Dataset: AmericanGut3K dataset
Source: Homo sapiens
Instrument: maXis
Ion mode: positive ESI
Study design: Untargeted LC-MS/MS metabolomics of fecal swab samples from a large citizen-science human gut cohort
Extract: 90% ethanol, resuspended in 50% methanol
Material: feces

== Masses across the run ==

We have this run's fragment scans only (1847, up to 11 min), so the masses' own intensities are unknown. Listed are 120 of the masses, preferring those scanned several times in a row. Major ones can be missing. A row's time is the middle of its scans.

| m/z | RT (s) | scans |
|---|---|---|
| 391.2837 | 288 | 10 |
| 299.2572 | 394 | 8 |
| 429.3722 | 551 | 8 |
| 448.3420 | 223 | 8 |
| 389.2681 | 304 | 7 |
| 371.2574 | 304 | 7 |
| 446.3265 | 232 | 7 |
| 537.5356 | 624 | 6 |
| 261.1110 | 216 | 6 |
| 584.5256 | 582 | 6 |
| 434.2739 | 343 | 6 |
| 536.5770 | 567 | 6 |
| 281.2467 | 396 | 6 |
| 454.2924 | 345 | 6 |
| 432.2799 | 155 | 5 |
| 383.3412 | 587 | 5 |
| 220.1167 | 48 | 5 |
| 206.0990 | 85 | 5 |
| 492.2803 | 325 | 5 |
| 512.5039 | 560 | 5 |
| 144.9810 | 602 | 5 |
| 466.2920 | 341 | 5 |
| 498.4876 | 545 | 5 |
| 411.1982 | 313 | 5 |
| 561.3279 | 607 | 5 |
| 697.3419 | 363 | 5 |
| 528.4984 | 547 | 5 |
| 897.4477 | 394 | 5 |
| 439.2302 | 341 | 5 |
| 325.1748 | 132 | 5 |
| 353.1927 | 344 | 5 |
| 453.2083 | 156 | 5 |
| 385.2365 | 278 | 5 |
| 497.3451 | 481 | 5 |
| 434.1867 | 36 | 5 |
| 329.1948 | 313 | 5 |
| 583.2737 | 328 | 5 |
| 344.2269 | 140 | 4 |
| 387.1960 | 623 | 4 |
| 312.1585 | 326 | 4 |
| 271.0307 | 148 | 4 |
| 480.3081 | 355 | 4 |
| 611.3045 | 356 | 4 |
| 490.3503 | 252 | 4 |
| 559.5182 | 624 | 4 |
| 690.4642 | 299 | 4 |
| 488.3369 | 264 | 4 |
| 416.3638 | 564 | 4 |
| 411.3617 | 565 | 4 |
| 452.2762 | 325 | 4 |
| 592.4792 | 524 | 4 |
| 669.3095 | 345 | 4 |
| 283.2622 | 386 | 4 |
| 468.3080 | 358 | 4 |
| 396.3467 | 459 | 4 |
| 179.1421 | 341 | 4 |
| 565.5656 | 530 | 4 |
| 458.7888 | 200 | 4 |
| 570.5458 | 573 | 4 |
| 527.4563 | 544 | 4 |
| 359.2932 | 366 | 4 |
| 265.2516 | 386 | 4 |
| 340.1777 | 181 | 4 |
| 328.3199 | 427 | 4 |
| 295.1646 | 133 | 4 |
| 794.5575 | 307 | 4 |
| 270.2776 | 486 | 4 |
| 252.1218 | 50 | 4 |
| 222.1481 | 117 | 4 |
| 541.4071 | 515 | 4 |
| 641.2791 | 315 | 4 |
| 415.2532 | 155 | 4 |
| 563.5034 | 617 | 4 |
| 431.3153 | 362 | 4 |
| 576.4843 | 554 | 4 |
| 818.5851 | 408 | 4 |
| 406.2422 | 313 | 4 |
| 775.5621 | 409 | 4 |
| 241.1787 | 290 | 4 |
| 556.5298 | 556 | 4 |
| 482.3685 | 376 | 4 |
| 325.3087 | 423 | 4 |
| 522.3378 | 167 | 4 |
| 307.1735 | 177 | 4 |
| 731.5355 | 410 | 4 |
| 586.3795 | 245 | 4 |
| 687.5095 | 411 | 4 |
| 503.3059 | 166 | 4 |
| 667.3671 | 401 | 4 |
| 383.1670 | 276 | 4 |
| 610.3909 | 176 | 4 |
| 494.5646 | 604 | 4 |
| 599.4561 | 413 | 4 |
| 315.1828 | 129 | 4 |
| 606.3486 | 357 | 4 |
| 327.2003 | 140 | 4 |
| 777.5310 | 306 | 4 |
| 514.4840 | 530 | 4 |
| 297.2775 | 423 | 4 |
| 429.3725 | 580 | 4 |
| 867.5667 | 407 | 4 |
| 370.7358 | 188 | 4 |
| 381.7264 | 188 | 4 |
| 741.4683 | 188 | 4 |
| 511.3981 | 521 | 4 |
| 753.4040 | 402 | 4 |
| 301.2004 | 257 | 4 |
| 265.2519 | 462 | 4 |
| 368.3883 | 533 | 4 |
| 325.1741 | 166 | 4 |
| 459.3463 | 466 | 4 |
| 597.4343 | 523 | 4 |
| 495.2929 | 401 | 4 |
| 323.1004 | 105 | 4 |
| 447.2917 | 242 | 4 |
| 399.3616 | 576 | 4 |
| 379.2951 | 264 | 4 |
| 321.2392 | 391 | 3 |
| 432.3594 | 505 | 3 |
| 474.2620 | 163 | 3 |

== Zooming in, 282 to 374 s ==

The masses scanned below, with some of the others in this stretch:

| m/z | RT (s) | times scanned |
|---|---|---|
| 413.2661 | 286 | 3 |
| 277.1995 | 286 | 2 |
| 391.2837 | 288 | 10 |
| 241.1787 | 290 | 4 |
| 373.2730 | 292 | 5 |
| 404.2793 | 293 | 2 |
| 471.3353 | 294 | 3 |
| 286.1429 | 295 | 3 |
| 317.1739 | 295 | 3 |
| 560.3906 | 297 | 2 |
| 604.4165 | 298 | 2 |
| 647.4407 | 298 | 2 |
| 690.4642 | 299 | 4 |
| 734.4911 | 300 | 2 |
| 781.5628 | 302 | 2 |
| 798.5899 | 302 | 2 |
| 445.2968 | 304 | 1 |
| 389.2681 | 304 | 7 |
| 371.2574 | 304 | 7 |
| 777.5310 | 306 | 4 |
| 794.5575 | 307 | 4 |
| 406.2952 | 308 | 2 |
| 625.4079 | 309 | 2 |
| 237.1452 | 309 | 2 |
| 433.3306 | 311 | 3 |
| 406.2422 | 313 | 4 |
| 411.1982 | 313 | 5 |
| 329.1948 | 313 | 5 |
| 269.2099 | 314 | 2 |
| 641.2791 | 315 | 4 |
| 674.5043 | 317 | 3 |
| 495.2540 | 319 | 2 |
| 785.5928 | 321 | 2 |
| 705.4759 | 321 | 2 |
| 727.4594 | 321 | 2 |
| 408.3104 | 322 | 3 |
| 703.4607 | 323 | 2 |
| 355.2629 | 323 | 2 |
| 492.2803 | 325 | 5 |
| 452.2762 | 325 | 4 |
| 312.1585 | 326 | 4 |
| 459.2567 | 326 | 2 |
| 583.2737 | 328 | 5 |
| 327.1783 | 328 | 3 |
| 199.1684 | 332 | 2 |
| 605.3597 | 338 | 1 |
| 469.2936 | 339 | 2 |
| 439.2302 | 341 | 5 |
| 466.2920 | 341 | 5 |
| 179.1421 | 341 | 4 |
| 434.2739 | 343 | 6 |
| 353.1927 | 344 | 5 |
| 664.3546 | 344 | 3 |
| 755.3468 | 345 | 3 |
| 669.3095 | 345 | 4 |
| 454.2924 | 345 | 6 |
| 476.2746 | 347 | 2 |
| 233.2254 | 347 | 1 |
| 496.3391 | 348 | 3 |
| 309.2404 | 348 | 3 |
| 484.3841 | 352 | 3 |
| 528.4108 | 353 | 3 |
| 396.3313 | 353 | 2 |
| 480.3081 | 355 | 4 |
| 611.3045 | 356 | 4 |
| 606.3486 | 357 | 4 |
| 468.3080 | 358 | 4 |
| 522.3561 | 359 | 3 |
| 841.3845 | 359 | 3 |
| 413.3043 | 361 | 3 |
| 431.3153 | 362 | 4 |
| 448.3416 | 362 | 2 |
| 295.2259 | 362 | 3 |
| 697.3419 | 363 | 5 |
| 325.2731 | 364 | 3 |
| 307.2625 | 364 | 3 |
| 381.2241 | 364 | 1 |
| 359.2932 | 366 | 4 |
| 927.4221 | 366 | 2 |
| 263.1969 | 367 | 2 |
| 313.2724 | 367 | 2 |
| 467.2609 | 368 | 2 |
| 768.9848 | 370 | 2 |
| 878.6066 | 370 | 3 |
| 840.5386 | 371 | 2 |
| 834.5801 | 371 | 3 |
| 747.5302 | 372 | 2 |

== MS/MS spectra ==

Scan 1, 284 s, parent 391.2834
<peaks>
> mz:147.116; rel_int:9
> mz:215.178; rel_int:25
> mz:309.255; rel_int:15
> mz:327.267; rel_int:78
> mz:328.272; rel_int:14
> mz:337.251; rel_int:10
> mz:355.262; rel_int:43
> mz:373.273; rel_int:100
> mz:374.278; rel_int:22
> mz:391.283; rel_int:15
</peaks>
Formula C24H38O4, ion [M+H]+. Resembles 12-Ketolithocholic acid (CC(CCC(=O)O)C1CCC2C3CCC4CC(O)CCC4(C)C3CC(=O)C12C) but not peak for peak; possibly an isomer.
Peak formulas, by exact mass:
m/z 391.283 precursor
m/z 373.273 C24H37O3+ (loss of H2O)
m/z 355.262 C24H35O2+ (loss of 2 H2O)
m/z 337.251 C24H33O+ (loss of 3 H2O)
m/z 327.267 C23H35O+ (loss of CH2O2 + H2O)
m/z 309.255 C23H33+
m/z 215.178 C16H23+ (loss of C8H16O4)
m/z 147.116 C11H15+

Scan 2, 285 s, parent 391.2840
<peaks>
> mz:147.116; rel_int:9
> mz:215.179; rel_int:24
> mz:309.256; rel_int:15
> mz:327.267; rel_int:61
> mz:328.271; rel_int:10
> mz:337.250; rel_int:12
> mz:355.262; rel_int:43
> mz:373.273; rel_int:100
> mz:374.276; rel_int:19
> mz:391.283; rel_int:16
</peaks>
Level 3: C24H38O4 | [M+H]+ | 12-Ketolithocholic acid or isomer | CC(CCC(=O)O)C1CCC2C3CCC4CC(O)CCC4(C)C3CC(=O)C12C.
Peak formulas, by exact mass:
m/z 391.283 precursor
m/z 373.273 C24H37O3+ (loss of H2O)
m/z 355.262 C24H35O2+ (loss of 2 H2O)
m/z 337.250 C24H33O+ (loss of 3 H2O)
m/z 327.267 C23H35O+ (loss of CH2O2 + H2O)
m/z 309.256 C23H33+
m/z 215.179 C16H23+ (loss of C8H16O4)
m/z 147.116 C11H15+

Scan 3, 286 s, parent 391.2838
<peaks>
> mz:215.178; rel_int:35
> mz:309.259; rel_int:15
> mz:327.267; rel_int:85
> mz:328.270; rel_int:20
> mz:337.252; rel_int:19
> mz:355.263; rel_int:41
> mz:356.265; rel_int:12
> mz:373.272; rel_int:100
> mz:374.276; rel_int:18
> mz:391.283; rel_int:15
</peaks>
Tentative: 12-Ketolithocholic acid (C24H38O4, [M+H]+), CC(CCC(=O)O)C1CCC2C3CCC4CC(O)CCC4(C)C3CC(=O)C12C, or a close isomer.
Peak formulas, by exact mass:
m/z 391.283 precursor
m/z 373.272 C24H37O3+ (loss of H2O)
m/z 355.263 C24H35O2+ (loss of 2 H2O)
m/z 337.252 C24H33O+ (loss of 3 H2O)
m/z 327.267 C23H35O+ (loss of CH2O2 + H2O)
m/z 215.178 C16H23+ (loss of C8H16O4)

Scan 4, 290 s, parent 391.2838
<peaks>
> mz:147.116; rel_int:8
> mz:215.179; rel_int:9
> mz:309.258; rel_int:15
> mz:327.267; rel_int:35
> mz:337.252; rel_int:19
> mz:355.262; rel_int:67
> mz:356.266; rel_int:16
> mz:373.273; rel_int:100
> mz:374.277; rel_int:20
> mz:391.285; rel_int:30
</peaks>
C24H38O4, [M+H]+: 12-Ketolithocholic acid or an isomer (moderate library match). CC12CCC(O)CC1CCC1C2CC(=O)C2(C)C(C(C)CCC(=O)O)CCC12. (Steroids and steroid derivatives).
Peak formulas, by exact mass:
m/z 391.285 precursor
m/z 373.273 C24H37O3+ (loss of H2O)
m/z 355.262 C24H35O2+ (loss of 2 H2O)
m/z 337.252 C24H33O+ (loss of 3 H2O)
m/z 327.267 C23H35O+ (loss of CH2O2 + H2O)
m/z 309.258 C23H33+
m/z 215.179 C16H23+ (loss of C8H16O4)
m/z 147.116 C11H15+

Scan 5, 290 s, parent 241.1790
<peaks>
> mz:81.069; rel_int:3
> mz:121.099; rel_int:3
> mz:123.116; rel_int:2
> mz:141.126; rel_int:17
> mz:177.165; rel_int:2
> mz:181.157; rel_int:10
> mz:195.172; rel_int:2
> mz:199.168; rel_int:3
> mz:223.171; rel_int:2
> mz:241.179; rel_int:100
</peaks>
Composition C14H25O3+; not identified further. Estimated probability 0.99.
Peak formulas, by exact mass:
m/z 241.179 precursor
m/z 199.168 C12H23O2+ (loss of C2H2O)
m/z 195.172 C13H23O+ (loss of CH2O2)
m/z 181.157 C12H21O+ (loss of C2H4O2)
m/z 141.126 C9H17O+ (loss of C5H8O2)
m/z 123.116 C9H15+ (loss of C5H10O3)
m/z 121.099 C9H13+ (loss of C5H12O3)
m/z 81.069 C6H9+ (loss of C8H16O3)

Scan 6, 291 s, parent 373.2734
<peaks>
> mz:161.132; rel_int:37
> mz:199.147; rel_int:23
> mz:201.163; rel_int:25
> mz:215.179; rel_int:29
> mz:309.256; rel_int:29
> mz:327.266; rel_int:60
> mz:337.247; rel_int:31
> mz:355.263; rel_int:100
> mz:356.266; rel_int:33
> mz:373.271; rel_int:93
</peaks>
Appears at about the same time as scan 1, and together they fit one molecule, C24H38O4, as [M+H]+ there and [M+H-H2O]+ here. That would make the ion C24H37O3+.
Peak formulas, by exact mass:
m/z 373.271 precursor
m/z 355.263 C24H35O2+ (loss of H2O)
m/z 327.266 C23H35O+ (loss of CH2O2)
m/z 309.256 C23H33+ (loss of CH2O2 + H2O)
m/z 215.179 C16H23+ (loss of C8H14O3)
m/z 201.163 C15H21+ (loss of C9H16O3)
m/z 199.147 C15H19+ (loss of C9H18O3)
m/z 161.132 C12H17+

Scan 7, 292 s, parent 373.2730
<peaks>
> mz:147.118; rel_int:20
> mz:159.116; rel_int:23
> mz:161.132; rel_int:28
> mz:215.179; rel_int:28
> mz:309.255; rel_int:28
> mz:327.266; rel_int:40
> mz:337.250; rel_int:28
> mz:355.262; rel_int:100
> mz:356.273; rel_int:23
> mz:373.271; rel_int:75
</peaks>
Appears at about the same time as scan 1, and together they fit one molecule, C24H38O4, as [M+H]+ there and [M+H-H2O]+ here. That would make the ion C24H37O3+.
Peak formulas, by exact mass:
m/z 373.271 precursor
m/z 355.262 C24H35O2+ (loss of H2O)
m/z 337.250 C24H33O+ (loss of 2 H2O)
m/z 327.266 C23H35O+ (loss of CH2O2)
m/z 309.255 C23H33+ (loss of CH2O2 + H2O)
m/z 215.179 C16H23+ (loss of C8H14O3)
m/z 161.132 C12H17+
m/z 159.116 C12H15+

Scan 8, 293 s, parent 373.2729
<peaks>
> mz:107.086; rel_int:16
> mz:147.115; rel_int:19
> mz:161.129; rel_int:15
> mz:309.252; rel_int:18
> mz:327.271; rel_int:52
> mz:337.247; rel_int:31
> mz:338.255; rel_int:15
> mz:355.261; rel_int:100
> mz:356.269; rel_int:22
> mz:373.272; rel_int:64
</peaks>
Elutes with scan 1, and together they fit one molecule, C24H38O4, as [M+H]+ there and [M+H-H2O]+ here. So this ion is probably C24H37O3+.
Peak formulas, by exact mass:
m/z 373.272 precursor
m/z 355.261 C24H35O2+ (loss of H2O)
m/z 147.115 C11H15+

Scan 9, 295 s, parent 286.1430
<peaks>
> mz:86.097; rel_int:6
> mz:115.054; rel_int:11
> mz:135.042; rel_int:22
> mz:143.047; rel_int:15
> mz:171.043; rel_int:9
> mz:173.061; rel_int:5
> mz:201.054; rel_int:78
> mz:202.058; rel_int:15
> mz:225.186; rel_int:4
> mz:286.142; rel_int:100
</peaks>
[M+H]+ of C17H19NO3. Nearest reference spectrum Piperine, N1(C(=O)C=CC=Cc2ccc3c(c2)OCO3)CCCCC1; the fit is partial, so an isomer is as likely. (Alkaloids and derivatives).
Peak formulas, by exact mass:
m/z 286.142 precursor
m/z 201.054 C12H9O3+ (loss of C5H11N)
m/z 171.043 C11H7O2+ (loss of C6H13NO)
m/z 143.047 C10H7O+ (loss of C7H13NO2)
m/z 135.042 C8H7O2+ (loss of C9H13NO)
m/z 115.054 C9H7+ (loss of C8H13NO3)

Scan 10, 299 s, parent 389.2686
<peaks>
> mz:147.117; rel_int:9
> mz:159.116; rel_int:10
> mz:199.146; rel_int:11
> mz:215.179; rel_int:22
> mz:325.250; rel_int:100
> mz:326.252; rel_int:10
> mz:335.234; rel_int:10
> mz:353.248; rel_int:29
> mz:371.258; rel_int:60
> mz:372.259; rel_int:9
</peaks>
Level 3: related to the [M+H-H2O]+ ion of a known compound, CC(C=CC(=O)O)C1CCC2C3CCC4CC(O)CCC4(C)C3CC(O)C12C, with +O (+15.9949 Da). 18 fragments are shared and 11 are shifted. That gives C24H37O4+. The formula is firmer than the structure.
Peak formulas, by exact mass:
m/z 371.258 C24H35O3+ (loss of H2O)
m/z 353.248 C24H33O2+ (loss of 2 H2O)
m/z 335.234 C24H31O+ (loss of 3 H2O)
m/z 325.250 C23H33O+ (loss of CH2O2 + H2O)
m/z 215.179 C16H23+ (loss of C8H14O4)
m/z 199.146 C15H19+ (loss of C9H18O4)
m/z 159.116 C12H15+
m/z 147.117 C11H15+

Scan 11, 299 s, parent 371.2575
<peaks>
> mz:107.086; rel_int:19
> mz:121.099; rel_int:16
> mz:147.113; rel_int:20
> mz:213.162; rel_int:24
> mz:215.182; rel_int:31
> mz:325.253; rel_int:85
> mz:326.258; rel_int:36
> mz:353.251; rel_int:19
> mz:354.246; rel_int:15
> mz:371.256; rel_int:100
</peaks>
Composition C24H35O3+; not identified further. Estimated probability 1.00. Likely class: Steroids and steroid derivatives.
Peak formulas, by exact mass:
m/z 371.256 precursor
m/z 325.253 C23H33O+ (loss of CH2O2)
m/z 213.162 C16H21+ (loss of C8H14O3)
m/z 121.099 C9H13+
m/z 107.086 C8H11+
Candidates, with the chance of each:
3,12-Diketocholanic acid, CC(CCC(=O)O)C1CCC2C3CCC4CC(=O)CCC4(C)C3CC(=O)C12C as [M+H-H2O]+: 26%
CC(CC(=O)C(=O)O)C1CCC2C3C=CC4=CCCCC4(C)C3CCC12C as [M+H]+: 4%
3,6-Diketocholanic acid, CC(CCC(=O)O)C1CCC2C3CC(=O)C4CC(=O)CCC4(C)C3CCC12C as [M+H-H2O]+: 3%
3,7-Diketocholanic acid, CC(CCC(=O)O)C1CCC2C3C(=O)CC4CC(=O)CCC4(C)C3CCC12C as [M+H-H2O]+: 3%
3beta-Hydroxy-19-oxochol-5-en-24-oic Acid, CC(CCC(=O)O)C1CCC2C3CC=C4CC(O)CCC4(C=O)C3CCC12C as [M+H-H2O]+: 3%
something else: 61%

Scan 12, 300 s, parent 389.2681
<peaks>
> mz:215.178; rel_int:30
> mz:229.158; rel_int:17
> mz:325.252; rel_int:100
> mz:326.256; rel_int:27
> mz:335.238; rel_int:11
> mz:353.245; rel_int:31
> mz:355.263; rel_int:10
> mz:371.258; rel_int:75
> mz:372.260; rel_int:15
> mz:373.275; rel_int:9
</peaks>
Composition C24H37O4+; not identified further. Estimated probability 1.00. Likely class: Steroids and steroid derivatives.
Peak formulas, by exact mass:
m/z 371.258 C24H35O3+ (loss of H2O)
m/z 353.245 C24H33O2+ (loss of 2 H2O)
m/z 325.252 C23H33O+ (loss of CH2O2 + H2O)
m/z 229.158 C16H21O+ (loss of C8H16O3)
m/z 215.178 C16H23+ (loss of C8H14O4)

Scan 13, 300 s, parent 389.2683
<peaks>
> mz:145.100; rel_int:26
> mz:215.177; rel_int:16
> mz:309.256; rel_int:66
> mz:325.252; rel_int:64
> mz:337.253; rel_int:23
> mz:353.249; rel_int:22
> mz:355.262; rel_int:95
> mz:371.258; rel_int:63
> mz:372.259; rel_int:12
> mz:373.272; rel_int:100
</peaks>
Level 3: related to the [M+H]+ ion of methyl (3alpha)-3-hydroxy-12-oxocholan-24-oate, COC(=O)CCC(C)C1CCC2C3CCC4CC(O)CCC4(C)C3CC(=O)C12C, with -CH4 (-16.0313 Da). 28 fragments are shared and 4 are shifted. Formula C24H36O4, [M+H]+. The formula is firmer than the structure.
Peak formulas, by exact mass:
m/z 371.258 C24H35O3+ (loss of H2O)
m/z 309.256 C23H33+ (loss of CH4O4)
m/z 215.177 C16H23+ (loss of C8H14O4)
m/z 145.100 C11H13+

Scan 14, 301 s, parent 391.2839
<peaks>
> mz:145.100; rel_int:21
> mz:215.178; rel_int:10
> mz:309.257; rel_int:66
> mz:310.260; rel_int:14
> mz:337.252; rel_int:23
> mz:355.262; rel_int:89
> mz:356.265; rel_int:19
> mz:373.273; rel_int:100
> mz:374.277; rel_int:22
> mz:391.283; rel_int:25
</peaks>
Level 2: 12-Ketolithocholic acid | C24H38O4 | [M+H]+ | CC(CCC(=O)O)C1CCC2C3CCC4CC(O)CCC4(C)C3CC(=O)C12C.
Peak formulas, by exact mass:
m/z 391.283 precursor
m/z 373.273 C24H37O3+ (loss of H2O)
m/z 355.262 C24H35O2+ (loss of 2 H2O)
m/z 337.252 C24H33O+ (loss of 3 H2O)
m/z 309.257 C23H33+
m/z 215.178 C16H23+ (loss of C8H16O4)
m/z 145.100 C11H13+

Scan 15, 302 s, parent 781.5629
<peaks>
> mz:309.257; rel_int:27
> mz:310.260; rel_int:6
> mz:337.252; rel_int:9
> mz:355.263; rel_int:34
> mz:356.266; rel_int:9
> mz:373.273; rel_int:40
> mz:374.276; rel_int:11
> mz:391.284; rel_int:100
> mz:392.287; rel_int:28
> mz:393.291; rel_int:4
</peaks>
Composition C48H77O8+; not identified further. Estimated probability 1.00. Likely class: Steroids and steroid derivatives.
Peak formulas, by exact mass:
m/z 391.284 C24H39O4+
m/z 373.273 C24H37O3+
m/z 355.263 C24H35O2+
m/z 337.252 C24H33O+
m/z 309.257 C23H33+

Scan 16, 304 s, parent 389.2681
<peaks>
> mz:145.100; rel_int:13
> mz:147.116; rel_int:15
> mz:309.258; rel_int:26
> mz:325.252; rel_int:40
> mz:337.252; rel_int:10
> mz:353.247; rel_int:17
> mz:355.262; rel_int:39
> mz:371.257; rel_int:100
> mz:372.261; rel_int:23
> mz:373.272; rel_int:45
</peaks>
Composition C24H37O4+; not identified further. Estimated probability 1.00.
Peak formulas, by exact mass:
m/z 371.257 C24H35O3+ (loss of H2O)
m/z 353.247 C24H33O2+ (loss of 2 H2O)
m/z 325.252 C23H33O+ (loss of CH2O2 + H2O)
m/z 309.258 C23H33+ (loss of CH4O4)
m/z 147.116 C11H15+
m/z 145.100 C11H13+

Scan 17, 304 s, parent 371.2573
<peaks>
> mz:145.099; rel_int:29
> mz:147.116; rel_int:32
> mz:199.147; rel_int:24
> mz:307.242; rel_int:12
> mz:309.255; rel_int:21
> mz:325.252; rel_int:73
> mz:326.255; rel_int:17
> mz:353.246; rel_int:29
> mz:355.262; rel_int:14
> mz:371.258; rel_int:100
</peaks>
Appears at about the same time as scan 13, and together they fit one molecule, C24H36O4, as [M+H]+ there and [M+H-H2O]+ here. So this ion is probably C24H35O3+.
Peak formulas, by exact mass:
m/z 371.258 precursor
m/z 353.246 C24H33O2+ (loss of H2O)
m/z 325.252 C23H33O+ (loss of CH2O2)
m/z 309.255 C23H33+ (loss of CH2O3)
m/z 307.242 C23H31+ (loss of CH2O2 + H2O)
m/z 199.147 C15H19+ (loss of C9H16O3)
m/z 147.116 C11H15+
m/z 145.099 C11H13+

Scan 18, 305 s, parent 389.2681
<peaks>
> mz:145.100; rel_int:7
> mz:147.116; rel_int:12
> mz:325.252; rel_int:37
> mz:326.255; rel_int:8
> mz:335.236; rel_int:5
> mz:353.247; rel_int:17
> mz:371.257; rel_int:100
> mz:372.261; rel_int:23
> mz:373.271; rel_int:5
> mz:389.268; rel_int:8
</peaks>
Composition C24H37O4+; not identified further. Estimated probability 1.00. Likely class: Steroids and steroid derivatives.
Peak formulas, by exact mass:
m/z 389.268 precursor
m/z 371.257 C24H35O3+ (loss of H2O)
m/z 353.247 C24H33O2+ (loss of 2 H2O)
m/z 335.236 C24H31O+ (loss of 3 H2O)
m/z 325.252 C23H33O+ (loss of CH2O2 + H2O)
m/z 147.116 C11H15+
m/z 145.100 C11H13+

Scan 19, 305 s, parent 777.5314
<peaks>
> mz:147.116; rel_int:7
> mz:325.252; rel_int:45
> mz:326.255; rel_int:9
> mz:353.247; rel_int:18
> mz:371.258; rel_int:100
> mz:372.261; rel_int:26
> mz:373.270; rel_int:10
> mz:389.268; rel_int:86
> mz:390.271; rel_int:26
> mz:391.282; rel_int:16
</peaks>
Comes out with scan 13, and together they fit one molecule, C24H36O4, as [M+H]+ there and [2M+H]+ here. The ion is then C48H73O8+.
Peak formulas, by exact mass:
m/z 391.282 C24H39O4+
m/z 389.268 C24H37O4+
m/z 373.270 C24H37O3+
m/z 371.258 C24H35O3+
m/z 353.247 C24H33O2+
m/z 325.252 C23H33O+
m/z 147.116 C11H15+

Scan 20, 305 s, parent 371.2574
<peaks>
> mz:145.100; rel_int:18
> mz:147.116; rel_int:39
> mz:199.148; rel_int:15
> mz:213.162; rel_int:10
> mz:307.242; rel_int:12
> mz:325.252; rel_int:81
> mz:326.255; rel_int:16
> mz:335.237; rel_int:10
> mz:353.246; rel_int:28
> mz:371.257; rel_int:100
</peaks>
Elutes with scan 13, and together they fit one molecule, C24H36O4, as [M+H]+ there and [M+H-H2O]+ here. That would make the ion C24H35O3+.
Peak formulas, by exact mass:
m/z 371.257 precursor
m/z 353.246 C24H33O2+ (loss of H2O)
m/z 335.237 C24H31O+ (loss of 2 H2O)
m/z 325.252 C23H33O+ (loss of CH2O2)
m/z 307.242 C23H31+ (loss of CH2O2 + H2O)
m/z 213.162 C16H21+ (loss of C8H14O3)
m/z 199.148 C15H19+ (loss of C9H16O3)
m/z 147.116 C11H15+
m/z 145.100 C11H13+

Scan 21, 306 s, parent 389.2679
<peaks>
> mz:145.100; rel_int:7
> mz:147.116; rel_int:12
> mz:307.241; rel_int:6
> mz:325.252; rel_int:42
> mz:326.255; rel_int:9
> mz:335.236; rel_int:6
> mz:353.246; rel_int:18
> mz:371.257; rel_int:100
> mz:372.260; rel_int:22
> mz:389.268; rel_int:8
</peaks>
Composition C24H37O4+; not identified further. Estimated probability 1.00. Likely class: Steroids and steroid derivatives.
Peak formulas, by exact mass:
m/z 389.268 precursor
m/z 371.257 C24H35O3+ (loss of H2O)
m/z 353.246 C24H33O2+ (loss of 2 H2O)
m/z 335.236 C24H31O+ (loss of 3 H2O)
m/z 325.252 C23H33O+ (loss of CH2O2 + H2O)
m/z 307.241 C23H31+
m/z 147.116 C11H15+
m/z 145.100 C11H13+

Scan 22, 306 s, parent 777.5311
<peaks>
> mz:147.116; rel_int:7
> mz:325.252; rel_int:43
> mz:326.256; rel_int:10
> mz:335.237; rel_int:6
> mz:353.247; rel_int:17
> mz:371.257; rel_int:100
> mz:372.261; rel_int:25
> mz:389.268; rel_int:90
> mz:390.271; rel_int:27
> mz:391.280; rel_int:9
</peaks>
Elutes with scan 13, and the two masses fit one molecule, C24H36O4, as [M+H]+ there and [2M+H]+ here. That would make the ion C48H73O8+.
Peak formulas, by exact mass:
m/z 391.280 C24H39O4+
m/z 389.268 C24H37O4+
m/z 371.257 C24H35O3+
m/z 353.247 C24H33O2+
m/z 335.237 C24H31O+
m/z 325.252 C23H33O+
m/z 147.116 C11H15+

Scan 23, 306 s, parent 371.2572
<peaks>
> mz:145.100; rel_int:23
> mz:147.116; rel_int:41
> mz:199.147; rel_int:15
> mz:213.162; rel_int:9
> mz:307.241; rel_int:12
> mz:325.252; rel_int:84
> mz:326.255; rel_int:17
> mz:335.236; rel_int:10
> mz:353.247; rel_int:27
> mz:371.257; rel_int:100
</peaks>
Appears at about the same time as scan 13, and together they fit one molecule, C24H36O4, as [M+H]+ there and [M+H-H2O]+ here. The ion is then C24H35O3+.
Peak formulas, by exact mass:
m/z 371.257 precursor
m/z 353.247 C24H33O2+ (loss of H2O)
m/z 335.236 C24H31O+ (loss of 2 H2O)
m/z 325.252 C23H33O+ (loss of CH2O2)
m/z 307.241 C23H31+ (loss of CH2O2 + H2O)
m/z 213.162 C16H21+ (loss of C8H14O3)
m/z 199.147 C15H19+ (loss of C9H16O3)
m/z 147.116 C11H15+
m/z 145.100 C11H13+

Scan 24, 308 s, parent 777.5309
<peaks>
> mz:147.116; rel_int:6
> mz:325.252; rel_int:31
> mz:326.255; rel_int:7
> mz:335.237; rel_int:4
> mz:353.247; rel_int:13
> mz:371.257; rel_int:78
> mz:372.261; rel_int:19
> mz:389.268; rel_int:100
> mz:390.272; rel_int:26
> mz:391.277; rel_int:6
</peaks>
Elutes with scan 13, and the two masses fit one molecule, C24H36O4, as [M+H]+ there and [2M+H]+ here. The ion is then C48H73O8+.
Peak formulas, by exact mass:
m/z 389.268 C24H37O4+
m/z 371.257 C24H35O3+
m/z 353.247 C24H33O2+
m/z 335.237 C24H31O+
m/z 325.252 C23H33O+
m/z 147.116 C11H15+

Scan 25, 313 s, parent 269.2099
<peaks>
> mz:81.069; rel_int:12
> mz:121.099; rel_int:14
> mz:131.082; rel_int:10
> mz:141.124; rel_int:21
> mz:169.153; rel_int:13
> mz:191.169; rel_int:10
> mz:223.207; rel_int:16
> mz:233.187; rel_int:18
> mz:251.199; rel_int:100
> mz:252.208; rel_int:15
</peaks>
Composition C16H29O3+; not identified further. Estimated probability 0.96.
Peak formulas, by exact mass:
m/z 251.199 C16H27O2+ (loss of H2O)
m/z 233.187 C16H25O+ (loss of 2 H2O)
m/z 121.099 C9H13+ (loss of C7H16O3)
m/z 81.069 C6H9+ (loss of C10H20O3)

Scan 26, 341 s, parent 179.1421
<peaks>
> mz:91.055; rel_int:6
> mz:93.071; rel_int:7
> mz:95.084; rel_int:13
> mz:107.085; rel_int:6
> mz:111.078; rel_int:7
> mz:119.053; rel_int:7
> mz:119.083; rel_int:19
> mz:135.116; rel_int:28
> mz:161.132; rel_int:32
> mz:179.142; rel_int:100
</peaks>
Composition C12H19O+; not identified further. Estimated probability 0.99.
Peak formulas, by exact mass:
m/z 179.142 precursor
m/z 161.132 C12H17+ (loss of H2O)
m/z 135.116 C10H15+ (loss of C2H4O)
m/z 111.078 C7H11O+ (loss of C5H8)
m/z 107.085 C8H11+ (loss of C4H8O)
m/z 95.084 C7H11+ (loss of C5H8O)
m/z 91.055 C7H7+ (loss of C5H12O)
Candidates for C12H18O [M+H]+, with the chance of each:
Quinceoxepine, C=C(C)C=CC1CC(C)=CCCO1: 13%
C=CC1(C)C(=C)OC2CCCCC21: 9%
something else: 78%

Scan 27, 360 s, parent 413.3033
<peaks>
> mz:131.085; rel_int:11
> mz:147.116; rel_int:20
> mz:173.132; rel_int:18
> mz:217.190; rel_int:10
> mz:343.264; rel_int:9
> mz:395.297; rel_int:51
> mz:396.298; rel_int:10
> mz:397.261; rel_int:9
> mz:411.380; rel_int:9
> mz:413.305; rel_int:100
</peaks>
Composition C27H41O3+; not identified further.

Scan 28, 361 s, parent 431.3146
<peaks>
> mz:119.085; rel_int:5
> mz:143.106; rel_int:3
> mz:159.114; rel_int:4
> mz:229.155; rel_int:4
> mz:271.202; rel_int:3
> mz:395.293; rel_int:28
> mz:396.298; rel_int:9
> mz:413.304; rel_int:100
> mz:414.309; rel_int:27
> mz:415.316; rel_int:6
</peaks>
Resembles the [M+H-H2O]+ spectrum of 12-Ketolithocholic acid (CC(CCC(=O)O)C1CCC2C3CCC4CC(O)CCC4(C)C3CC(=O)C12C, m/z 373.2737); the precursor differs by +C3H6O. 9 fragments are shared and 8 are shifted. That gives C27H43O4+. The formula is firmer than the structure.
Peak formulas, by exact mass:
m/z 413.304 C27H41O3+ (loss of H2O)
m/z 395.293 C27H39O2+ (loss of 2 H2O)
m/z 271.202 C19H27O+ (loss of C8H16O3)
m/z 143.106 C8H15O2+
m/z 119.085 C9H11+

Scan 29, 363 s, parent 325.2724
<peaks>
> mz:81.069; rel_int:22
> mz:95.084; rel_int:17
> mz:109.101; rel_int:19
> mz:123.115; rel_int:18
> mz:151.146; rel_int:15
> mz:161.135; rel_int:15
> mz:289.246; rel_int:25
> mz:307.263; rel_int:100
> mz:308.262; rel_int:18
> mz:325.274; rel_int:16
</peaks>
Composition C20H37O3+; not identified further. Estimated probability 1.00.
Peak formulas, by exact mass:
m/z 325.274 precursor
m/z 307.263 C20H35O2+ (loss of H2O)
m/z 151.146 C11H19+ (loss of C9H18O3)
m/z 123.115 C9H15+
m/z 109.101 C8H13+
m/z 95.084 C7H11+
m/z 81.069 C6H9+

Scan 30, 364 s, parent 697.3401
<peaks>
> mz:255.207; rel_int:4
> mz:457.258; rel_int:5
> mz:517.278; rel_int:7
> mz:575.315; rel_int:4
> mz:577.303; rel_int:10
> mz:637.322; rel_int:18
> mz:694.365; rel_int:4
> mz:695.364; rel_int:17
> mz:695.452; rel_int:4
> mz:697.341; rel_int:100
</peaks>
Ion formula probably C33H54NaO14+. A better scan would help confirm this. Estimated probability 0.81.
Peak formulas, by exact mass:
m/z 697.341 precursor
m/z 637.322 C33H49O12+
m/z 517.278 C22H45O13+ (loss of C11H9NaO)
m/z 457.258 C20H41O11+

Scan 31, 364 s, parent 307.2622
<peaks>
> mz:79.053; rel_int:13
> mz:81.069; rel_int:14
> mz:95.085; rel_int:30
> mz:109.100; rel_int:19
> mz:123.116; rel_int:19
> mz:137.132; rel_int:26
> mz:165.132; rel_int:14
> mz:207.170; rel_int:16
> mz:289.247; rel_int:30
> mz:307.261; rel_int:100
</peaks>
Tentatively the lipid FA 20:3 (C20H34O2, [M+H]+). Estimated probability 0.52.
Peak formulas, by exact mass:
m/z 307.261 precursor
m/z 137.132 C10H17+ (loss of C10H18O2)
m/z 123.116 C9H15+ (loss of C11H20O2)
m/z 109.100 C8H13+ (loss of C12H22O2)
m/z 95.085 C7H11+
m/z 81.069 C6H9+
m/z 79.053 C6H7+

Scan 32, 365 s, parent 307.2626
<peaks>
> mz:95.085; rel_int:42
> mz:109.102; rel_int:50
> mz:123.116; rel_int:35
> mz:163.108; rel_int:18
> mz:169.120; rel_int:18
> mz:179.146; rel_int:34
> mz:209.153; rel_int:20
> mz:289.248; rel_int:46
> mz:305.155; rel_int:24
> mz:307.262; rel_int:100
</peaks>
Composition C20H35O2+; not identified further.

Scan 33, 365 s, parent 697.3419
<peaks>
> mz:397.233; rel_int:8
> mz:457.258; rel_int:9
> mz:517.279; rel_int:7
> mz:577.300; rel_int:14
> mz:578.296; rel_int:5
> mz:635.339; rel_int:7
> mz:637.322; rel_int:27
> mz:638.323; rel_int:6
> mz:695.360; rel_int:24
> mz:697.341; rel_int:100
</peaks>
Ion formula probably C33H54NaO14+. A better scan would help confirm this. Estimated probability 0.80.
Peak formulas, by exact mass:
m/z 697.341 precursor
m/z 637.322 C33H49O12+
m/z 635.339 C32H52NaO11+ (loss of CH2O3)
m/z 577.300 C31H45O10+
m/z 517.279 C22H45O13+ (loss of C11H9NaO)
m/z 457.258 C20H41O11+
m/z 397.233 C23H34NaO4+

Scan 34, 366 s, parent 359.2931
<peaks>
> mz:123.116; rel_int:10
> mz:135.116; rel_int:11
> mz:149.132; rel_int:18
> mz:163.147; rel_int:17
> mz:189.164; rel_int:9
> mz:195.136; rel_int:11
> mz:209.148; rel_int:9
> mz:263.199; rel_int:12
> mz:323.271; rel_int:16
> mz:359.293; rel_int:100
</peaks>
Tentatively Lithocholic acid, CC(CCC(=O)O)C1CCC2C3CCC4CC(O)CCC4(C)C3CCC12C (C24H40O3, [M+H-H2O]+). Estimated probability 0.52. Likely class: Steroids and steroid derivatives.
Peak formulas, by exact mass:
m/z 359.293 precursor
m/z 323.271 C24H35+ (loss of 2 H2O)
m/z 263.199 C17H27O2+ (loss of C7H12)
m/z 195.136 C12H19O2+ (loss of C12H20)
m/z 189.164 C14H21+ (loss of C10H18O2)
m/z 163.147 C12H19+ (loss of C12H20O2)
m/z 149.132 C11H17+
m/z 135.116 C10H15+
m/z 123.116 C9H15+
Candidates for C24H40O3 [M+H-H2O]+, with the chance of each:
Lithocholic acid, CC(CCC(=O)O)C1CCC2C3CCC4CC(O)CCC4(C)C3CCC12C: 52%
CC(CCC(=O)O)C1CCC2C3CCC4(O)CCCCC4(C)C3CCC12C: 4%
CC(CCC(=O)O)C1CCC2C3CCC4CCCC(O)C4(C)C3CCC12C: 4%
something else: 40%

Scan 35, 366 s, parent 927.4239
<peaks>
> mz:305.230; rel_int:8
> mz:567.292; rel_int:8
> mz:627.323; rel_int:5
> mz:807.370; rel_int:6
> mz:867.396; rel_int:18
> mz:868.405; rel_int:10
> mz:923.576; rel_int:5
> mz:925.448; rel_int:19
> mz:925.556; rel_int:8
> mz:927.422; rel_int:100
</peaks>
Neutral losses: C2H4O2 to 867.396. No formula scored well. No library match.

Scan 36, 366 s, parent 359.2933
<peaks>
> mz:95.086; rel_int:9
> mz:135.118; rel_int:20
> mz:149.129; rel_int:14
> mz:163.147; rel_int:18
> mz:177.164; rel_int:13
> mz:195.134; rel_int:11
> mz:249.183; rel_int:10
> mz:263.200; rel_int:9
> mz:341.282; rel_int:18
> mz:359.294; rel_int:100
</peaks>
Tentatively Lithocholic acid, CC(CCC(=O)O)C1CCC2C3CCC4CC(O)CCC4(C)C3CCC12C (C24H40O3, [M+H-H2O]+). Estimated probability 0.51. Likely class: Steroids and steroid derivatives.
Peak formulas, by exact mass:
m/z 359.294 precursor
m/z 341.282 C24H37O+ (loss of H2O)
m/z 263.200 C17H27O2+ (loss of C7H12)
m/z 249.183 C16H25O2+ (loss of C8H14)
m/z 177.164 C13H21+ (loss of C11H18O2)
m/z 163.147 C12H19+ (loss of C12H20O2)
m/z 95.086 C7H11+
Candidates for C24H40O3 [M+H-H2O]+, with the chance of each:
Lithocholic acid, CC(CCC(=O)O)C1CCC2C3CCC4CC(O)CCC4(C)C3CCC12C: 51%
CC(CCC(=O)O)C1CCC2C3CCC4(O)CCCCC4(C)C3CCC12C: 4%
CC(CCC(=O)O)C1CCC2C3CCC4CCCC(O)C4(C)C3CCC12C: 4%
something else: 41%

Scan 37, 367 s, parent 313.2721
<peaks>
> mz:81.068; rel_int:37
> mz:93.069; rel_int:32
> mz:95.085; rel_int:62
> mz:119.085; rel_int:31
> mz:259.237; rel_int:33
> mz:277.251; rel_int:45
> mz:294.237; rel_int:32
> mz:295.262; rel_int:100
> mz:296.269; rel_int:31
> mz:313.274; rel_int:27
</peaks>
Composition C19H37O3+; not identified further. Estimated probability 1.00.
Peak formulas, by exact mass:
m/z 313.274 precursor
m/z 295.262 C19H35O2+ (loss of H2O)
m/z 277.251 C19H33O+ (loss of 2 H2O)
m/z 119.085 C9H11+
m/z 95.085 C7H11+
m/z 93.069 C7H9+
m/z 81.068 C6H9+

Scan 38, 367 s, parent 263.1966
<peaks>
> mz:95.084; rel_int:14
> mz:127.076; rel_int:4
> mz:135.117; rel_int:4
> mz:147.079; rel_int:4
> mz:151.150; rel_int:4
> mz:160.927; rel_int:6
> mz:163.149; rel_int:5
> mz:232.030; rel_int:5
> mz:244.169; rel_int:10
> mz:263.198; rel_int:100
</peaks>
Small ions: 95.084 C7H11+. No formula scored well. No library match.

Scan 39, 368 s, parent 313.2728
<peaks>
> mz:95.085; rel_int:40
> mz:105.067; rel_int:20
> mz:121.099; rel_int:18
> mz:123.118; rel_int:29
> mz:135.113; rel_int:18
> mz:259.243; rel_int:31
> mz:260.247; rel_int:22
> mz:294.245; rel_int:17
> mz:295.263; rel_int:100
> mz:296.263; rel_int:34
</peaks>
Composition C19H37O3+; not identified further.

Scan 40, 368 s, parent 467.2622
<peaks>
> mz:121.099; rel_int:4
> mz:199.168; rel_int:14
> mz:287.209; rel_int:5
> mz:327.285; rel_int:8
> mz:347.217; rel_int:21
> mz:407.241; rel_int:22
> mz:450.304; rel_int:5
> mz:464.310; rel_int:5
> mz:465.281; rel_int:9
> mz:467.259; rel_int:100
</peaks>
Likely formula C23H40O8 ([M+Na]+, ion C23H40NaO8+). A better scan would help confirm this. Estimated probability 0.80.
Peak formulas, by exact mass:
m/z 467.259 precursor
m/z 327.285 C20H39O3+ (loss of C3HNaO5)
m/z 199.168 C12H23O2+

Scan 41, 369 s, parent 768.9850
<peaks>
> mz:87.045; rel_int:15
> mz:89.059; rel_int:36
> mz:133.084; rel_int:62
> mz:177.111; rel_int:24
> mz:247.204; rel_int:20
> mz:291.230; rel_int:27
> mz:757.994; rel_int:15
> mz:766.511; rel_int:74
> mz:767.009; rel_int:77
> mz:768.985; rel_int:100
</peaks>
Small ions: 89.059 C4H9O2+. Possible markers: 89.059 (polyethylene glycol unit). No formula scored well. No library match.

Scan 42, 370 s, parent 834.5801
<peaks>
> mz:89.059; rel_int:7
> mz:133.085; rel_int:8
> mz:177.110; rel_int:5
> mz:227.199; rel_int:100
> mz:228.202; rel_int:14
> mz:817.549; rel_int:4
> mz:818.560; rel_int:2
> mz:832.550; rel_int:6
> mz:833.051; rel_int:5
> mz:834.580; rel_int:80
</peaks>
[M+NH4]+ of C40H80O16; probably CCCCCCCCCCCC(=O)OCCOCCOCCOCCOCCOCCOCCOCCOCCOCCOCCOCCOCCOCCO or a near isomer. Estimated probability 0.76. Likely class: Fatty Acyls.
Peak formulas, by exact mass:
m/z 834.580 precursor
m/z 227.199 C14H27O2+
m/z 177.110 C8H17O4+
m/z 133.085 C6H13O3+
m/z 89.059 C4H9O2+

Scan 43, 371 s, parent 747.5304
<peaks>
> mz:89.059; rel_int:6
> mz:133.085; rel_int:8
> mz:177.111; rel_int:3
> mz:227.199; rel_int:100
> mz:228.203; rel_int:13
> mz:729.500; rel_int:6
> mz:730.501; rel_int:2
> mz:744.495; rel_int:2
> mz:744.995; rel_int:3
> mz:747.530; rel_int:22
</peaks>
[M+NH4]+ of C36H72O14; a weak lead is CCCCCCCCCCCC(=O)OCCOCCOCCOCCOCCOCCOCCOCCOCCOCCOCCOCCO or something close to it. What was isolated is the M+1 isotope of that ion. Estimated probability 0.50.

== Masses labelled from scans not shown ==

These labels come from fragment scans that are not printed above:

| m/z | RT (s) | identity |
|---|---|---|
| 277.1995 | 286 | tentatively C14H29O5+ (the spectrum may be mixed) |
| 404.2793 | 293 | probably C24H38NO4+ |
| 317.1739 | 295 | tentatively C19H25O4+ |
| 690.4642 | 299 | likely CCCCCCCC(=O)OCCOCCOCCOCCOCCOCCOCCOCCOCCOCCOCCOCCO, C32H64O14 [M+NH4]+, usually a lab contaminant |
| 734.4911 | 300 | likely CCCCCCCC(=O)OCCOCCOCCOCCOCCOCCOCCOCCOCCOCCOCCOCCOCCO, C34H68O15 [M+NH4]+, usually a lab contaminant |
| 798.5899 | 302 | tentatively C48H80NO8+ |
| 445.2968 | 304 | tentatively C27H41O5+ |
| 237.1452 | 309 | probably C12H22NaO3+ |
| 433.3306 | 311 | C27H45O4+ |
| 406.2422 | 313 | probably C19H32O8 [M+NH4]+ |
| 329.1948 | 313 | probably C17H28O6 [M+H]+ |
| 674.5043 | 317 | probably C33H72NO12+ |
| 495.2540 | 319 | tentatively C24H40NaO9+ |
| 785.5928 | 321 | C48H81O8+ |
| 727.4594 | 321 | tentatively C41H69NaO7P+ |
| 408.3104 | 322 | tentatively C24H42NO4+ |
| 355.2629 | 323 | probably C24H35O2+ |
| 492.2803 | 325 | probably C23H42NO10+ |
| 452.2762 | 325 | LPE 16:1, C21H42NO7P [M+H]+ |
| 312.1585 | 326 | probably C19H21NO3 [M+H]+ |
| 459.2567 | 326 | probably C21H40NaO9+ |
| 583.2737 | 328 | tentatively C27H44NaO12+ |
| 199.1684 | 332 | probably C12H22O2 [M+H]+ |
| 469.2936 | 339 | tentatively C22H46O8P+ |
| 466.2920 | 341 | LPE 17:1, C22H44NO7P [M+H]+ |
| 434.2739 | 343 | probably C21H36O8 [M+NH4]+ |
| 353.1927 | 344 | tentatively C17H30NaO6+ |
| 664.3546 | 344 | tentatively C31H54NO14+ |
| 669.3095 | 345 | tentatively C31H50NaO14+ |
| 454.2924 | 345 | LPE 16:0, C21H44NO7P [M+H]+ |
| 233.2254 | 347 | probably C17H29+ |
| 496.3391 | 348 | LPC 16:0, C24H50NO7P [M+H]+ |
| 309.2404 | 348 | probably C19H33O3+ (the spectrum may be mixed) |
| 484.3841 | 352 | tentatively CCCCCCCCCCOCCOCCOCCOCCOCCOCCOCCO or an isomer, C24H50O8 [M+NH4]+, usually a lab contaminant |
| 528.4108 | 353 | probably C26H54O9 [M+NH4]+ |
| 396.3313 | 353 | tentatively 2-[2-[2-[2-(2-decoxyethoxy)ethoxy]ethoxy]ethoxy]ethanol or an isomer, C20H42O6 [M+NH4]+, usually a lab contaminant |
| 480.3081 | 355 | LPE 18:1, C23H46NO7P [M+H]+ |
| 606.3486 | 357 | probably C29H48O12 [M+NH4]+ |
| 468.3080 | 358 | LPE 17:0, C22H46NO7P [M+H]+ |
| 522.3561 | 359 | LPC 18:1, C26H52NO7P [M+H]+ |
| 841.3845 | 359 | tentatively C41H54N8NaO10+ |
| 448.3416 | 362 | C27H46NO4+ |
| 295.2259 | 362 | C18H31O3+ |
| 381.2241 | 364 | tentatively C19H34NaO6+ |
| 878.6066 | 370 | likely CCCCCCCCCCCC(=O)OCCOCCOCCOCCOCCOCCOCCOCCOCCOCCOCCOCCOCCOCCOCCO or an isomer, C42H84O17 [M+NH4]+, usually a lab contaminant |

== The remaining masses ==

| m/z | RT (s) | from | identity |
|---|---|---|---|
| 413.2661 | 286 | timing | probably [M+Na]+ of the molecule that gives 391.2837 (putatively 12-Ketolithocholic acid) |
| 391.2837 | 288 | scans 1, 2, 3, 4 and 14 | putatively 12-Ketolithocholic acid, C24H38O4 [M+H]+ |
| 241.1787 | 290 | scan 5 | C14H25O3+ |
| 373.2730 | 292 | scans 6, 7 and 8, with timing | probably [M+H-H2O]+ of the molecule that gives 391.2837 (putatively 12-Ketolithocholic acid) |
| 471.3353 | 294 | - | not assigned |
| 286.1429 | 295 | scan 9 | tentatively Piperine or an isomer, C17H19NO3 [M+H]+ |
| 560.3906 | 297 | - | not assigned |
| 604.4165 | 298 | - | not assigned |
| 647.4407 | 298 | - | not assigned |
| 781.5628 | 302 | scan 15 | C48H77O8+ |
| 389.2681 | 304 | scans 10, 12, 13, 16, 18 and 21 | probably C24H36O4 [M+H]+ |
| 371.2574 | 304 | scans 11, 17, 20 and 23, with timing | probably [M+H-H2O]+ of the molecule that gives 389.2681 (C24H36O4) |
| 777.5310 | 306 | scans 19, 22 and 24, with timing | probably [2M+H]+ of the molecule that gives 389.2681 (C24H36O4) |
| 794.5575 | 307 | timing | probably [2M+NH4]+ of the molecule that gives 389.2681 (C24H36O4) |
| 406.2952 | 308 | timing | probably [M+NH4]+ of the molecule that gives 389.2681 (C24H36O4) |
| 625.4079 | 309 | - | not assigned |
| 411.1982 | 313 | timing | probably [M+Na]+ of the molecule that gives 406.2422 (C19H32O8) |
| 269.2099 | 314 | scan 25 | C16H29O3+ |
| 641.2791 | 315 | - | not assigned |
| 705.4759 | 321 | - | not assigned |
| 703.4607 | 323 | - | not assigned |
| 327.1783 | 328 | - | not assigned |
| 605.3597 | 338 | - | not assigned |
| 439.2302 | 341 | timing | probably [M+Na]+ of the molecule that gives 434.2739 (C21H36O8) |
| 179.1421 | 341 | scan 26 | C12H19O+ |
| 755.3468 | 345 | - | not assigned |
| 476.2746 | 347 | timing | probably [M+Na]+ of the molecule that gives 454.2924 (LPE 16:0) |
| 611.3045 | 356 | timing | probably [M+Na]+ of the molecule that gives 606.3486 (C29H48O12) |
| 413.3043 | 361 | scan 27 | probably C27H41O3+ |
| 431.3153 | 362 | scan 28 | C27H43O4+ |
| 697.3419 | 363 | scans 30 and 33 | tentatively C33H54NaO14+ |
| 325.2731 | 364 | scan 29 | C20H37O3+ |
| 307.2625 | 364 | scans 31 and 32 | tentatively FA 20:3, C20H34O2 [M+H]+ |
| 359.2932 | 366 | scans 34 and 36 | tentatively Lithocholic acid, C24H40O3 [M+H-H2O]+ |
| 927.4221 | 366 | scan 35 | not assigned |
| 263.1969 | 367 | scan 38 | not assigned |
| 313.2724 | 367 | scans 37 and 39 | C19H37O3+ |
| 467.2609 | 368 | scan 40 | probably C23H40O8 [M+Na]+ |
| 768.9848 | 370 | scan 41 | not assigned |
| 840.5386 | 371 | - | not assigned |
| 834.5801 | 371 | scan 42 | likely CCCCCCCCCCCC(=O)OCCOCCOCCOCCOCCOCCOCCOCCOCCOCCOCCOCCOCCOCCO or an isomer, C40H80O16 [M+NH4]+, usually a lab contaminant |
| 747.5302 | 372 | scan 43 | perhaps an isotope peak of C36H76NO14+, in a PEG-type series, so probably a contaminant |

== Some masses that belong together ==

- At 288 s, 3 masses probably come from one molecule, putatively 12-Ketolithocholic acid (C24H38O4): 391.2837 [M+H]+, 413.2661 [M+Na]+ and 373.2730 [M+H-H2O]+.
- At 304 s, 5 masses probably come from one molecule, C24H36O4: 389.2681 [M+H]+, 406.2952 [M+NH4]+, 371.2574 [M+H-H2O]+, 777.5310 [2M+H]+ and 794.5575 [2M+NH4]+.
- At 313 s, 2 masses probably come from one molecule, C19H32O8: 406.2422 [M+NH4]+ and 411.1982 [M+Na]+.
- At 343 s, 2 masses probably come from one molecule, C21H36O8: 434.2739 [M+NH4]+ and 439.2302 [M+Na]+.
- At 345 s, 2 masses probably come from one molecule, LPE 16:0 (C21H44NO7P): 454.2924 [M+H]+ and 476.2746 [M+Na]+.
- At 357 s, 2 masses probably come from one molecule, C29H48O12: 606.3486 [M+NH4]+ and 611.3045 [M+Na]+.